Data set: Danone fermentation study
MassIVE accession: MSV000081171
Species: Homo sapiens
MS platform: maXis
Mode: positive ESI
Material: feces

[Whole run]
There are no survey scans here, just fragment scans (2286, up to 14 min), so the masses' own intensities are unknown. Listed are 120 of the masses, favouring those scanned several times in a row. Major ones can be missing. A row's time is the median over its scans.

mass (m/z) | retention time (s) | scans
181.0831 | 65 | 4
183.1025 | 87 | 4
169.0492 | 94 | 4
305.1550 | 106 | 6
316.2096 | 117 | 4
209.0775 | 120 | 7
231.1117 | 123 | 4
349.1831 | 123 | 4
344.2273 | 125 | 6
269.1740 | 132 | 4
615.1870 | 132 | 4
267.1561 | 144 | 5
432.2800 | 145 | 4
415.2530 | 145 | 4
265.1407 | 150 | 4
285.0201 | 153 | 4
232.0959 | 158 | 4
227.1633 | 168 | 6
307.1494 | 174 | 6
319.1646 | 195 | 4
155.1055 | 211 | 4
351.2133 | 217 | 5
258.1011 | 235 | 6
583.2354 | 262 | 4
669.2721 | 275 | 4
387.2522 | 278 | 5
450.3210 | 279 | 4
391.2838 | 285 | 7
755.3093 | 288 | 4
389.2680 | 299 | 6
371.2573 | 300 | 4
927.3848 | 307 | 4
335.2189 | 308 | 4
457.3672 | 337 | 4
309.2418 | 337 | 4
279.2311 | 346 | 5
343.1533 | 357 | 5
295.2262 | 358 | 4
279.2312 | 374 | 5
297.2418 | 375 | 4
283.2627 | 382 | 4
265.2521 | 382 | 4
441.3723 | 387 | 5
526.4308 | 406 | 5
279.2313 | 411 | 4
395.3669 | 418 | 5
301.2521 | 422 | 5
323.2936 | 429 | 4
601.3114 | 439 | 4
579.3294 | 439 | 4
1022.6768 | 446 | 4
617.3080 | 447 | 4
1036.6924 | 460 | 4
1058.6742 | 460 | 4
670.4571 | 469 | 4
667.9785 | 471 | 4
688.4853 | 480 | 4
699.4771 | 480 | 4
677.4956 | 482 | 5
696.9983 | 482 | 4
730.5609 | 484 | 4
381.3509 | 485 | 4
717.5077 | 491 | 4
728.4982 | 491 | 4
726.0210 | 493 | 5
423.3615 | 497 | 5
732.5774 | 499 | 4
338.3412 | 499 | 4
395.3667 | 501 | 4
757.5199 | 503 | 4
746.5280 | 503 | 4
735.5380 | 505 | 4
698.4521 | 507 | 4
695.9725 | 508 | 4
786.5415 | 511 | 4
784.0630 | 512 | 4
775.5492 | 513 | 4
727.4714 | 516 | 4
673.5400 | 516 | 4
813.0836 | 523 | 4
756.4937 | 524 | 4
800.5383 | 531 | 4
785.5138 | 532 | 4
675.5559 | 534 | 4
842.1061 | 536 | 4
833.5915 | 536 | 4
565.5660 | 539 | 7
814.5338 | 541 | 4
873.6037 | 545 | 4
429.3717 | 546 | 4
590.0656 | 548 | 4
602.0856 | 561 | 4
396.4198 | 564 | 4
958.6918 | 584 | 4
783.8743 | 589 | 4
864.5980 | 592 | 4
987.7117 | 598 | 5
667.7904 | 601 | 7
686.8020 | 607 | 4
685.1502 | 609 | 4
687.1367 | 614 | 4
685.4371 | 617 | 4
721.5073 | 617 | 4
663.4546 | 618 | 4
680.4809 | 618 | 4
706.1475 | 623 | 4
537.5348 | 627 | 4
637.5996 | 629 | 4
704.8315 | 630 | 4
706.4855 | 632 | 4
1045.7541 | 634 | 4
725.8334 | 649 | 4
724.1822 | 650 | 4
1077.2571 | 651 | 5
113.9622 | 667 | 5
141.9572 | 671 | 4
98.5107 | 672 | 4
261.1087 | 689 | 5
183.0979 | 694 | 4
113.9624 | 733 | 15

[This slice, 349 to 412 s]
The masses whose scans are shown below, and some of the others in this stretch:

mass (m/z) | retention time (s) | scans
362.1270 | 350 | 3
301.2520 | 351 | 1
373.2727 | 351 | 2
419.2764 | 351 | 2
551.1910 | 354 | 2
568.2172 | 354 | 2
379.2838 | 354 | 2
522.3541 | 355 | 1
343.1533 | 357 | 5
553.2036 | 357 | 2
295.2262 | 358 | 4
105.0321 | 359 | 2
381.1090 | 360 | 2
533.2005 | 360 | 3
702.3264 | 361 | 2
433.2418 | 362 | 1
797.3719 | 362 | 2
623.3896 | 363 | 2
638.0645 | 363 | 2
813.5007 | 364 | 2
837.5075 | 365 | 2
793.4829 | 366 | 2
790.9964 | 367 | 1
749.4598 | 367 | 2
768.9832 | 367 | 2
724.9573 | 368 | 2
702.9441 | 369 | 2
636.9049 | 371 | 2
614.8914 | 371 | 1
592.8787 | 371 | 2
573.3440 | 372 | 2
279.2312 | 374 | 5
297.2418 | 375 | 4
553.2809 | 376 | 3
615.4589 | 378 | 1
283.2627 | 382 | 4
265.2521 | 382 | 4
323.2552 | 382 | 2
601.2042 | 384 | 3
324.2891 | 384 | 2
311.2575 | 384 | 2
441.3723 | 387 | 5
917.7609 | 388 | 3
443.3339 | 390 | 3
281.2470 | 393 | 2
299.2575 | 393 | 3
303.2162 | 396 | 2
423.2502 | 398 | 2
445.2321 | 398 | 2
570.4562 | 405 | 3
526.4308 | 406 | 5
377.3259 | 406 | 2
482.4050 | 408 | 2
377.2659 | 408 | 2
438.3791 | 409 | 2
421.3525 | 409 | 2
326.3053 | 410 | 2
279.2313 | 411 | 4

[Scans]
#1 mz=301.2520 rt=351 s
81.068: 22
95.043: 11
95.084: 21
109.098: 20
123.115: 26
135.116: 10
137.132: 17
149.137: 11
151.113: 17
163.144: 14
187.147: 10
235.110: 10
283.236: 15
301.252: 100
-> Ion formula C21H33O+; adduct and structure open.

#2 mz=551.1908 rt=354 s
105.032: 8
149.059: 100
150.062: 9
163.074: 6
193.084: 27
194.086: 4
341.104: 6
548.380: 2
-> Likely formula C30H30O10 ([M+H]+, ion C30H31O10+). (p = 0.98). Class: Benzene and substituted derivatives.
Possible structures for C30H30O10 [M+H]+ (probability):
  O=C(OCCOCCOC(=O)c1ccccc1C(=O)OCCOCCOC(=O)c1ccccc1)c1ccccc1 (in silico), p=22%
  other, p=78%
Peak formulas, by exact mass:
  193.084: C11H13O3+
  163.074: C10H11O2+
  149.059: C9H9O2+
  105.032: C7H5O+

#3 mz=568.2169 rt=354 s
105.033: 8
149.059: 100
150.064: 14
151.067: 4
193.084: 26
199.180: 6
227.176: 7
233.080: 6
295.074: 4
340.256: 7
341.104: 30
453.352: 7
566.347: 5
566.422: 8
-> Comes out with scan 2, and the two masses fit one molecule, C30H30O10, as [M+H]+ there and [M+NH4]+ here. That would make the ion C30H34NO10+.
Peak formulas, by exact mass:
  341.104: C22H15NO3+•
  233.080: C13H13O4+
  193.084: C11H13O3+
  149.059: C9H9O2+
  105.033: C7H5O+

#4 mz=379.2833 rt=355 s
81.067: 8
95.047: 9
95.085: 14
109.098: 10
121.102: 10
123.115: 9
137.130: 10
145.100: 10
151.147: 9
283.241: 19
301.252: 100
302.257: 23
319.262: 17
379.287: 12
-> Ion formula C23H39O4+; adduct and structure open. (p = 0.95).
Peak formulas, by exact mass:
  319.262: C21H35O2+
  301.252: C21H33O+
  283.241: C21H31+
  151.147: C11H19+
  145.100: C11H13+
  95.085: C7H11+

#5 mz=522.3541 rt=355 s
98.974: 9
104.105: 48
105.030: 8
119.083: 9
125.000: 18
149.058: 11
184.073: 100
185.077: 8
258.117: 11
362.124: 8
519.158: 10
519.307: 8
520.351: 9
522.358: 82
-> Fragments are those of a lysophosphatidylcholine. Mass fits LPC 18:1, C26H52NO7P, as [M+H]+.
Peak formulas, by exact mass:
  522.358: C26H53NO7P+ precursor
  184.073: C5H15NO4P+
  149.058: C9H9O2+
  125.000: C2H6O4P+
  104.105: C5H14NO+

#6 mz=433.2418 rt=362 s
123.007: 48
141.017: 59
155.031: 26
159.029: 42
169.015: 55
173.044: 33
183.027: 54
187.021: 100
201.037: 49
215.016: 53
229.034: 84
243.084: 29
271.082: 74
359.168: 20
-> Best ion formula, uncertain: C21H37O9+. (p = 0.82).
Possible structures for C21H36O9 [M+H]+ (probability):
  CCCCCCCCCCCCOC1=C(O)C(=O)OC1(C(=O)C(O)CO)C(O)CO, p=10%
  CCCCCCCCOC1=C(OCCCC)C(C(=O)C(O)CO)(C(O)CO)OC1=O, p=5%
  other, p=85%
Peak formulas, by exact mass:
  359.168: C17H27O8+
  243.084: C11H15O6+
  229.034: C9H9O7+
  215.016: C8H7O7+
  201.037: C8H9O6+
  183.027: C8H7O5+
  173.044: C7H9O5+
  141.017: C6H5O4+

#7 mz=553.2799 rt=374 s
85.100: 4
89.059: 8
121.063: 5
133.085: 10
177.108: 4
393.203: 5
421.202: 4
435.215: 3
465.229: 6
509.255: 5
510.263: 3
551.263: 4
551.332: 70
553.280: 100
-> By mass alone: 89.059 C4H9O2+, 85.100 C6H13+.

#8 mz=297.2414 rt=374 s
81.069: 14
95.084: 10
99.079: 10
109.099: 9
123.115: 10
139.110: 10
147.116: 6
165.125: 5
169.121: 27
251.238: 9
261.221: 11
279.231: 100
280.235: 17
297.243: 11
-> Ion formula C18H33O3+; adduct and structure open. (p = 1.00).
Peak formulas, by exact mass:
  297.243: C18H33O3+ precursor
  279.231: C18H31O2+
  261.221: C18H29O+
  169.121: C10H17O2+
  165.125: C11H17O+
  147.116: C11H15+
  139.110: C9H15O+
  109.099: C8H13+
  95.084: C7H11+
  81.069: C6H9+

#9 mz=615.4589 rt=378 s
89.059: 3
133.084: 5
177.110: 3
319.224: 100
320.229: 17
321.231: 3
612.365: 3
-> Ion formula C36H64NaO6+; adduct and structure open. (p = 0.96)

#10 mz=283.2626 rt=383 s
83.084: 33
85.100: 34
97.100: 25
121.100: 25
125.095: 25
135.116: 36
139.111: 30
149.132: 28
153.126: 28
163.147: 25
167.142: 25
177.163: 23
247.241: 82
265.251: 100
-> Ion formula C18H35O2+; adduct and structure open. (p = 1.00).
Peak formulas, by exact mass:
  265.251: C18H33O+
  247.241: C18H31+
  167.142: C11H19O+
  153.126: C10H17O+
  149.132: C11H17+
  139.111: C9H15O+
  135.116: C10H15+
  125.095: C8H13O+
  121.100: C9H13+
  97.100: C7H13+
  85.100: C6H13+

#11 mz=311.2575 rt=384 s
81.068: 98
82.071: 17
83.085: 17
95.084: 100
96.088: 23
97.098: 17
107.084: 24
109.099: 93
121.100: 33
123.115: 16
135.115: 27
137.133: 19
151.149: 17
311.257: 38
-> Ion formula C19H35O3+; adduct and structure open. (p = 1.00). Class: Fatty Acyls.
Peak formulas, by exact mass:
  311.257: C19H35O3+ precursor
  135.115: C10H15+
  123.115: C9H15+
  121.100: C9H13+
  109.099: C8H13+
  107.084: C8H11+
  95.084: C7H11+
  83.085: C6H11+
  81.068: C6H9+

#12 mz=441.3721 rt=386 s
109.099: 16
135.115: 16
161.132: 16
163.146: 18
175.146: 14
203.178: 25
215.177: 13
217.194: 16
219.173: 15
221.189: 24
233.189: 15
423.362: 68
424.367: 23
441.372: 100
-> [M+H]+ of C30H48O2. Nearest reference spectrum Soyaspongenol C, CC1(C)C=CC2(C)CCC3(C)C(=CCC4C5(C)CCC(O)C(C)(CO)C5CCC43C)C2C1; the fit is partial, so an isomer is as likely. Class: Lipids and lipid-like molecules / Prenol lipids.
Peak formulas, by exact mass:
  441.372: C30H49O2+ precursor
  423.362: C30H47O+
  233.189: C16H25O+
  221.189: C15H25O+
  219.173: C15H23O+
  217.194: C16H25+
  215.177: C16H23+
  203.178: C15H23+
  175.146: C13H19+
  163.146: C12H19+
  161.132: C12H17+
  135.115: C10H15+
  109.099: C8H13+

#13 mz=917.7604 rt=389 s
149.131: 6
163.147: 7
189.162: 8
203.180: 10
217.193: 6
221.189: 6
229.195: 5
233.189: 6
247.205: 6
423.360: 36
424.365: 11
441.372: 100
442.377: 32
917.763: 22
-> Ion formula C60H101O6+; adduct and structure open. (p = 0.97). Class: Prenol lipids.
Peak formulas, by exact mass:
  917.763: C60H101O6+ precursor
  441.372: C30H49O2+
  423.360: C30H47O+
  247.205: C17H27O+
  233.189: C16H25O+
  229.195: C17H25+
  221.189: C15H25O+
  217.193: C16H25+
  189.162: C14H21+
  163.147: C12H19+
  149.131: C11H17+

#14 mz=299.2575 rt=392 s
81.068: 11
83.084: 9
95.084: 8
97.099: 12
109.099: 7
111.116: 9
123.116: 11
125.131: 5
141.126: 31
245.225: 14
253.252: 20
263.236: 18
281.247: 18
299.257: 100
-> Ion formula C18H35O3+; adduct and structure open. (p = 1.00). Class: Fatty Acyls.
Peak formulas, by exact mass:
  299.257: C18H35O3+ precursor
  281.247: C18H33O2+
  263.236: C18H31O+
  253.252: C17H33O+
  245.225: C18H29+
  141.126: C9H17O+
  125.131: C9H17+
  123.116: C9H15+
  111.116: C8H15+
  95.084: C7H11+
  83.084: C6H11+
  81.068: C6H9+

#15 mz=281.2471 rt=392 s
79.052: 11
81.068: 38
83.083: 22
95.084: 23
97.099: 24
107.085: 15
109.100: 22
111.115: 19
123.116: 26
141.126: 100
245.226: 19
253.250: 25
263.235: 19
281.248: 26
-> Ion formula C18H33O2+; adduct and structure open. (p = 1.00).
Peak formulas, by exact mass:
  281.248: C18H33O2+ precursor
  263.235: C18H31O+
  253.250: C17H33O+
  245.226: C18H29+
  141.126: C9H17O+
  123.116: C9H15+
  109.100: C8H13+
  107.085: C8H11+
  97.099: C7H13+
  95.084: C7H11+
  81.068: C6H9+

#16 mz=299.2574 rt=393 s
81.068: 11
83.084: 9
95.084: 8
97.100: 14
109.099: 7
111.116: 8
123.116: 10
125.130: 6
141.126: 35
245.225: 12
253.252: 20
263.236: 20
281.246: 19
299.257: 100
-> Ion formula C18H35O3+; adduct and structure open. (p = 1.00). Class: Fatty Acyls.
Peak formulas, by exact mass:
  299.257: C18H35O3+ precursor
  281.246: C18H33O2+
  263.236: C18H31O+
  253.252: C17H33O+
  245.225: C18H29+
  141.126: C9H17O+
  123.116: C9H15+
  111.116: C8H15+
  97.100: C7H13+
  95.084: C7H11+
  83.084: C6H11+
  81.068: C6H9+

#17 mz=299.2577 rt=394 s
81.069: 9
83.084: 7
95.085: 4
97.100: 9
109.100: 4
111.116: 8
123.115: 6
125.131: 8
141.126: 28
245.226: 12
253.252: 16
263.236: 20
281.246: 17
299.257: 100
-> Likely formula C18H34O3 ([M+H]+, ion C18H35O3+). (p = 0.88). Class: Fatty Acyls.
Possible structures for C18H34O3 [M+H]+ (probability):
  10-Oxooctadecanoic acid, CCCCCCCCC(=O)CCCCCCCCC(=O)O, p=26%
  FA 18:1+1O, CCCCCCCCC1OC1CCCCCCCC(=O)O, p=5%
  other, p=69%
Peak formulas, by exact mass:
  299.257: C18H35O3+ precursor
  281.246: C18H33O2+
  263.236: C18H31O+
  253.252: C17H33O+
  245.226: C18H29+
  141.126: C9H17O+
  125.131: C9H17+
  111.116: C8H15+
  109.100: C8H13+
  97.100: C7H13+
  95.085: C7H11+
  83.084: C6H11+
  81.069: C6H9+

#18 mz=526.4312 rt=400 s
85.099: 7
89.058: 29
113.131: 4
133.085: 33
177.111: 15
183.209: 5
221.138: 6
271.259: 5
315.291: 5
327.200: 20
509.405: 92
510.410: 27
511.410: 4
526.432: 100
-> Likely formula C27H56O8 ([M+NH4]+, ion C27H60NO8+). (p = 0.92). Class: Organooxygen compounds.
Possible structures for C27H56O8 [M+NH4]+ (probability):
  CCCCCCCCCCCCCOCCOCCOCCOCCOCCOCCOCCO, p=23%
  CC(C)CCCCCCCCCCOCCOCCOCCOCCOCCOCCOCCO, p=16%
  other, p=61%
Peak formulas, by exact mass:
  526.432: C27H60NO8+ precursor
  509.405: C27H57O8+
  327.200: C14H31O8+
  271.259: C17H35O2+
  183.209: C13H27+
  113.131: C8H17+

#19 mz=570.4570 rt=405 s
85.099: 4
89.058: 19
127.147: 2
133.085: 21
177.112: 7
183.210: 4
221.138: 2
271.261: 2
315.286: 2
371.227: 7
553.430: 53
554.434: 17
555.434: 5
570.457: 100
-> Likely formula C29H60O9 ([M+NH4]+, ion C29H64NO9+). (p = 0.97). Class: Organooxygen compounds.
Possible structures for C29H60O9 [M+NH4]+ (probability):
  CCCCCCCCCCCCCOCCOCCOCCOCCOCCOCCOCCOCCO, p=33%
  CC(C)CCCCCCCCCCOCCOCCOCCOCCOCCOCCOCCOCCO, p=7%
  other, p=60%
Peak formulas, by exact mass:
  570.457: C29H64NO9+ precursor
  553.430: C29H61O9+
  371.227: C16H35O9+
  221.138: C10H21O5+
  183.210: C13H27+
  177.112: C8H17O4+
  133.085: C6H13O3+
  89.058: C4H9O2+

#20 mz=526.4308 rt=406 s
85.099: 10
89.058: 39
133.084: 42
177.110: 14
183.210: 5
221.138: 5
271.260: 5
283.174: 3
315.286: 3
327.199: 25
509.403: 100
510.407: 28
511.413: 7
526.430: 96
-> Likely formula C27H56O8 ([M+NH4]+, ion C27H60NO8+). (p = 0.92). Class: Organooxygen compounds.
Possible structures for C27H56O8 [M+NH4]+ (probability):
  CCCCCCCCCCCCCOCCOCCOCCOCCOCCOCCOCCO, p=23%
  CC(C)CCCCCCCCCCOCCOCCOCCOCCOCCOCCOCCO, p=16%
  other, p=61%
Peak formulas, by exact mass:
  526.430: C27H60NO8+ precursor
  509.403: C27H57O8+
  327.199: C14H31O8+
  271.260: C17H35O2+
  183.210: C13H27+

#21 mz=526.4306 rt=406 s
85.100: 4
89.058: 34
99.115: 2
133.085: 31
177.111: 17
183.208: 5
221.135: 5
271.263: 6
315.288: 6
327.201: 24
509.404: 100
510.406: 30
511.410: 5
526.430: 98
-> Likely formula C27H56O8 ([M+NH4]+, ion C27H60NO8+). (p = 0.92). Class: Organooxygen compounds.
Possible structures for C27H56O8 [M+NH4]+ (probability):
  CCCCCCCCCCCCCOCCOCCOCCOCCOCCOCCOCCO, p=23%
  CC(C)CCCCCCCCCCOCCOCCOCCOCCOCCOCCOCCO, p=16%
  other, p=61%
Peak formulas, by exact mass:
  526.430: C27H60NO8+ precursor
  509.404: C27H57O8+
  327.201: C14H31O8+
  271.263: C17H35O2+
  183.208: C13H27+

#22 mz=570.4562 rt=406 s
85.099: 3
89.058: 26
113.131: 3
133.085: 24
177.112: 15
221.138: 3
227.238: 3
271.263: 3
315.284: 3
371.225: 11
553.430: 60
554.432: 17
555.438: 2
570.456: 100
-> Likely formula C29H60O9 ([M+NH4]+, ion C29H64NO9+). (p = 0.96). Class: Organooxygen compounds.
Possible structures for C29H60O9 [M+NH4]+ (probability):
  CCCCCCCCCCCCCOCCOCCOCCOCCOCCOCCOCCOCCO, p=33%
  CC(C)CCCCCCCCCCOCCOCCOCCOCCOCCOCCOCCOCCO, p=7%
  other, p=60%
Peak formulas, by exact mass:
  570.456: C29H64NO9+ precursor
  553.430: C29H61O9+
  371.225: C16H35O9+
  271.263: C17H35O2+
  221.138: C10H21O5+
  177.112: C8H17O4+
  133.085: C6H13O3+
  113.131: C8H17+
  89.058: C4H9O2+

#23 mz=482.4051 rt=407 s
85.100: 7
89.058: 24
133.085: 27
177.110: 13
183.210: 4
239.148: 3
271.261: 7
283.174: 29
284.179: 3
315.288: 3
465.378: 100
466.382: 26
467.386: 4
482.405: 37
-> Likely formula C25H52O7 ([M+NH4]+, ion C25H56NO7+). (p = 0.90). Class: Organooxygen compounds.
Possible structures for C25H52O7 [M+NH4]+ (probability):
  CCCCCCCCCCCCCOCCOCCOCCOCCOCCOCCO, p=33%
  CC(C)CCCCCCCCCCOCCOCCOCCOCCOCCOCCO, p=15%
  other, p=52%
Peak formulas, by exact mass:
  482.405: C25H56NO7+ precursor
  465.378: C25H53O7+
  283.174: C12H27O7+
  183.210: C13H27+
  85.100: C6H13+

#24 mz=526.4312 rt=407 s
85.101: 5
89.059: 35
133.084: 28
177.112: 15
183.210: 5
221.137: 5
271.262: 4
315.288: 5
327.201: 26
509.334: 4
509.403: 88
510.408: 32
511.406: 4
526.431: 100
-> Likely formula C27H56O8 ([M+NH4]+, ion C27H60NO8+). (p = 0.91). Class: Organooxygen compounds.
Possible structures for C27H56O8 [M+NH4]+ (probability):
  CCCCCCCCCCCCCOCCOCCOCCOCCOCCOCCOCCO, p=23%
  CC(C)CCCCCCCCCCOCCOCCOCCOCCOCCOCCOCCO, p=16%
  other, p=61%
Peak formulas, by exact mass:
  526.431: C27H60NO8+ precursor
  509.403: C27H57O8+
  327.201: C14H31O8+
  271.262: C17H35O2+
  183.210: C13H27+
  85.101: C6H13+

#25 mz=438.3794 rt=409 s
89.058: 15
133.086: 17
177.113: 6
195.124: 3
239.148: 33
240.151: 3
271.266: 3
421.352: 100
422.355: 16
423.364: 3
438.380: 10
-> Likely formula C23H48O6 ([M+NH4]+, ion C23H52NO6+). (p = 0.97). Class: Organooxygen compounds.
Possible structures for C23H48O6 [M+NH4]+ (probability):
  2-[2-[2-[2-(2-tridecoxyethoxy)ethoxy]ethoxy]ethoxy]ethanol, CCCCCCCCCCCCCOCCOCCOCCOCCOCCO, p=37%
  CCCCCCCCCCC(C)COCCOCCOCCOCCOCCO (in silico), p=3%
  other, p=60%
Peak formulas, by exact mass:
  438.380: C23H52NO6+ precursor
  421.352: C23H49O6+
  239.148: C10H23O6+

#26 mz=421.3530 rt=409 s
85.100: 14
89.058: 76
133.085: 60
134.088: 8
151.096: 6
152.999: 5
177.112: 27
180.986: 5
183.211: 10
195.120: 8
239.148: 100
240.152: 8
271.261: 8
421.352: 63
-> Appears at about the same time as scan 25, and the two masses fit one molecule, C23H48O6, as [M+NH4]+ there and [M+H]+ here. The ion is then C23H49O6+.
Peak formulas, by exact mass:
  421.352: C23H49O6+ precursor
  239.148: C10H23O6+
  195.120: C8H19O5+
  151.096: C6H15O4+
  85.100: C6H13+

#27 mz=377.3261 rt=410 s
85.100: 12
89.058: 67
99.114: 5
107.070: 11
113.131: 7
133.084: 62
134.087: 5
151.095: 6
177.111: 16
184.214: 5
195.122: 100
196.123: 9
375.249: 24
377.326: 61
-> Likely formula C21H44O5 ([M+H]+, ion C21H45O5+). (p = 0.97). Class: Organooxygen compounds.
Possible structures for C21H44O5 [M+H]+ (probability):
  2-[2-[2-(2-tridecoxyethoxy)ethoxy]ethoxy]ethanol, CCCCCCCCCCCCCOCCOCCOCCOCCO, p=43%
  2-[2-[2-[2-(11-methyldodecoxy)ethoxy]ethoxy]ethoxy]ethanol, CC(C)CCCCCCCCCCOCCOCCOCCOCCO, p=5%
  other, p=52%
Peak formulas, by exact mass:
  377.326: C21H45O5+ precursor
  195.122: C8H19O5+
  151.095: C6H15O4+
  113.131: C8H17+
  107.070: C4H11O3+
  85.100: C6H13+

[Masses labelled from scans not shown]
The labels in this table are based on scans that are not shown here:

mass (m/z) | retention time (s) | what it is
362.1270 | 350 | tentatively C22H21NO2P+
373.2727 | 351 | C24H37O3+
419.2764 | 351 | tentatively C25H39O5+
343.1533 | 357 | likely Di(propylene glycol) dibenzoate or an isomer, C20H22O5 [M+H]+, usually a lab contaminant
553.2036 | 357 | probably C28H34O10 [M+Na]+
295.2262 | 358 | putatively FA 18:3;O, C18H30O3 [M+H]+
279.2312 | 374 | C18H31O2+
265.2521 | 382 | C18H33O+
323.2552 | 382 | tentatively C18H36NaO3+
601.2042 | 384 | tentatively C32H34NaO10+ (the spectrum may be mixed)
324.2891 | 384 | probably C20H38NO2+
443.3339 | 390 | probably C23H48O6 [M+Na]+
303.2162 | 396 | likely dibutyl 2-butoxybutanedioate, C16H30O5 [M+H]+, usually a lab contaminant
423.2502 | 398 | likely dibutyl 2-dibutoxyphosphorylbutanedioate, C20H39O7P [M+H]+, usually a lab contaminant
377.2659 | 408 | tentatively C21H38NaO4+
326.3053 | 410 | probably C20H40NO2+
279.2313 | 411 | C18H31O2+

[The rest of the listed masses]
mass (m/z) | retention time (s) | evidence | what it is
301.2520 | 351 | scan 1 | probably C21H33O+
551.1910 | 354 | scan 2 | probably C30H30O10 [M+H]+
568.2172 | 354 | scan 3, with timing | probably [M+NH4]+ of the molecule that gives 551.1910 (C30H30O10)
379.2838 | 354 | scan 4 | C23H39O4+
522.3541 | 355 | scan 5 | LPC 18:1, C26H52NO7P [M+H]+
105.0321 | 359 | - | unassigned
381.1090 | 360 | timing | probably [M+K]+ of the molecule that gives 343.1533 (likely Di(propylene glycol) dibenzoate or an isomer), usually a lab contaminant
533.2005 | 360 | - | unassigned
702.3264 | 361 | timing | probably [2M+NH4]+ of the molecule that gives 343.1533 (likely Di(propylene glycol) dibenzoate or an isomer), usually a lab contaminant
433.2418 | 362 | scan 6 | tentatively C21H37O9+
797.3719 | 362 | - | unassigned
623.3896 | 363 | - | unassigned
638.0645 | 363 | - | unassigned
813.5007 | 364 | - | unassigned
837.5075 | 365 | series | likely an ethoxylated polymer, in a series 44.026 Da apart in neutral mass
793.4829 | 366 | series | likely an ethoxylated polymer, in a series 44.026 Da apart in neutral mass
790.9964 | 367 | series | likely an ethoxylated polymer, in a series 44.026 Da apart in neutral mass
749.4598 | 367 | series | likely an ethoxylated polymer, in a series 44.026 Da apart in neutral mass
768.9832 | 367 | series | likely an ethoxylated polymer, in a series 44.026 Da apart in neutral mass
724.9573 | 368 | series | likely an ethoxylated polymer, in a series 44.026 Da apart in neutral mass
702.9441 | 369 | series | likely an ethoxylated polymer, in a series 44.026 Da apart in neutral mass
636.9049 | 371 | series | likely an ethoxylated polymer, in a series 44.026 Da apart in neutral mass
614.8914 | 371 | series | likely an ethoxylated polymer, in a series 44.026 Da apart in neutral mass
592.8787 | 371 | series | likely an ethoxylated polymer, in a series 44.026 Da apart in neutral mass
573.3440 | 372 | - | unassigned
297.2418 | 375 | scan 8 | C18H33O3+
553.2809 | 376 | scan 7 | unassigned
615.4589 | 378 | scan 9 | C36H64NaO6+
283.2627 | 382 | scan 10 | C18H35O2+
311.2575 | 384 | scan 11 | C19H35O3+
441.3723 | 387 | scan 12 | tentatively Soyaspongenol C or an isomer, C30H48O2 [M+H]+
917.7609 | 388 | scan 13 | C60H101O6+
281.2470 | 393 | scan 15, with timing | probably [M+H-H2O]+ of the molecule that gives 299.2575 (C18H34O3)
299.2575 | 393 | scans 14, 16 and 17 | probably C18H34O3 [M+H]+
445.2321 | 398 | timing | probably [M+Na]+ of the molecule that gives 423.2502 (likely dibutyl 2-dibutoxyphosphorylbutanedioate), usually a lab contaminant
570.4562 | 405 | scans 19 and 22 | probably C29H60O9 [M+NH4]+, in a PEG-type series, so probably a contaminant
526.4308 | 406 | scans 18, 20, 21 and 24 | probably C27H56O8 [M+NH4]+, in a PEG-type series, so probably a contaminant
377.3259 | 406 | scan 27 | probably C21H44O5 [M+H]+, in a PEG-type series, so probably a contaminant
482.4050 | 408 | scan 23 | probably C25H52O7 [M+NH4]+, in a PEG-type series, so probably a contaminant
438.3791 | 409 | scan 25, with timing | probably [M+NH4]+ of the molecule that gives 421.3525 (C23H48O6), in a PEG-type series, so probably a contaminant
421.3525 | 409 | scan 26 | probably C23H48O6 [M+H]+, in a PEG-type series, so probably a contaminant

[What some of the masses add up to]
- At 354 s, 2 masses probably come from one molecule, C30H30O10: 551.1910 [M+H]+ and 568.2172 [M+NH4]+.
- At 357 s, 3 masses probably come from one molecule, likely Di(propylene glycol) dibenzoate or an isomer (C20H22O5), usually a lab contaminant: 343.1533 [M+H]+, 381.1090 [M+K]+ and 702.3264 [2M+NH4]+.
- At 393 s, 2 masses probably come from one molecule, C18H34O3: 299.2575 [M+H]+ and 281.2470 [M+H-H2O]+.
- At 398 s, 2 masses probably come from one molecule, likely dibutyl 2-dibutoxyphosphorylbutanedioate (C20H39O7P), usually a lab contaminant: 423.2502 [M+H]+ and 445.2321 [M+Na]+.
- At 409 s, 2 masses probably come from one molecule, C23H48O6, in a PEG-type series, so probably a contaminant: 421.3525 [M+H]+ and 438.3791 [M+NH4]+.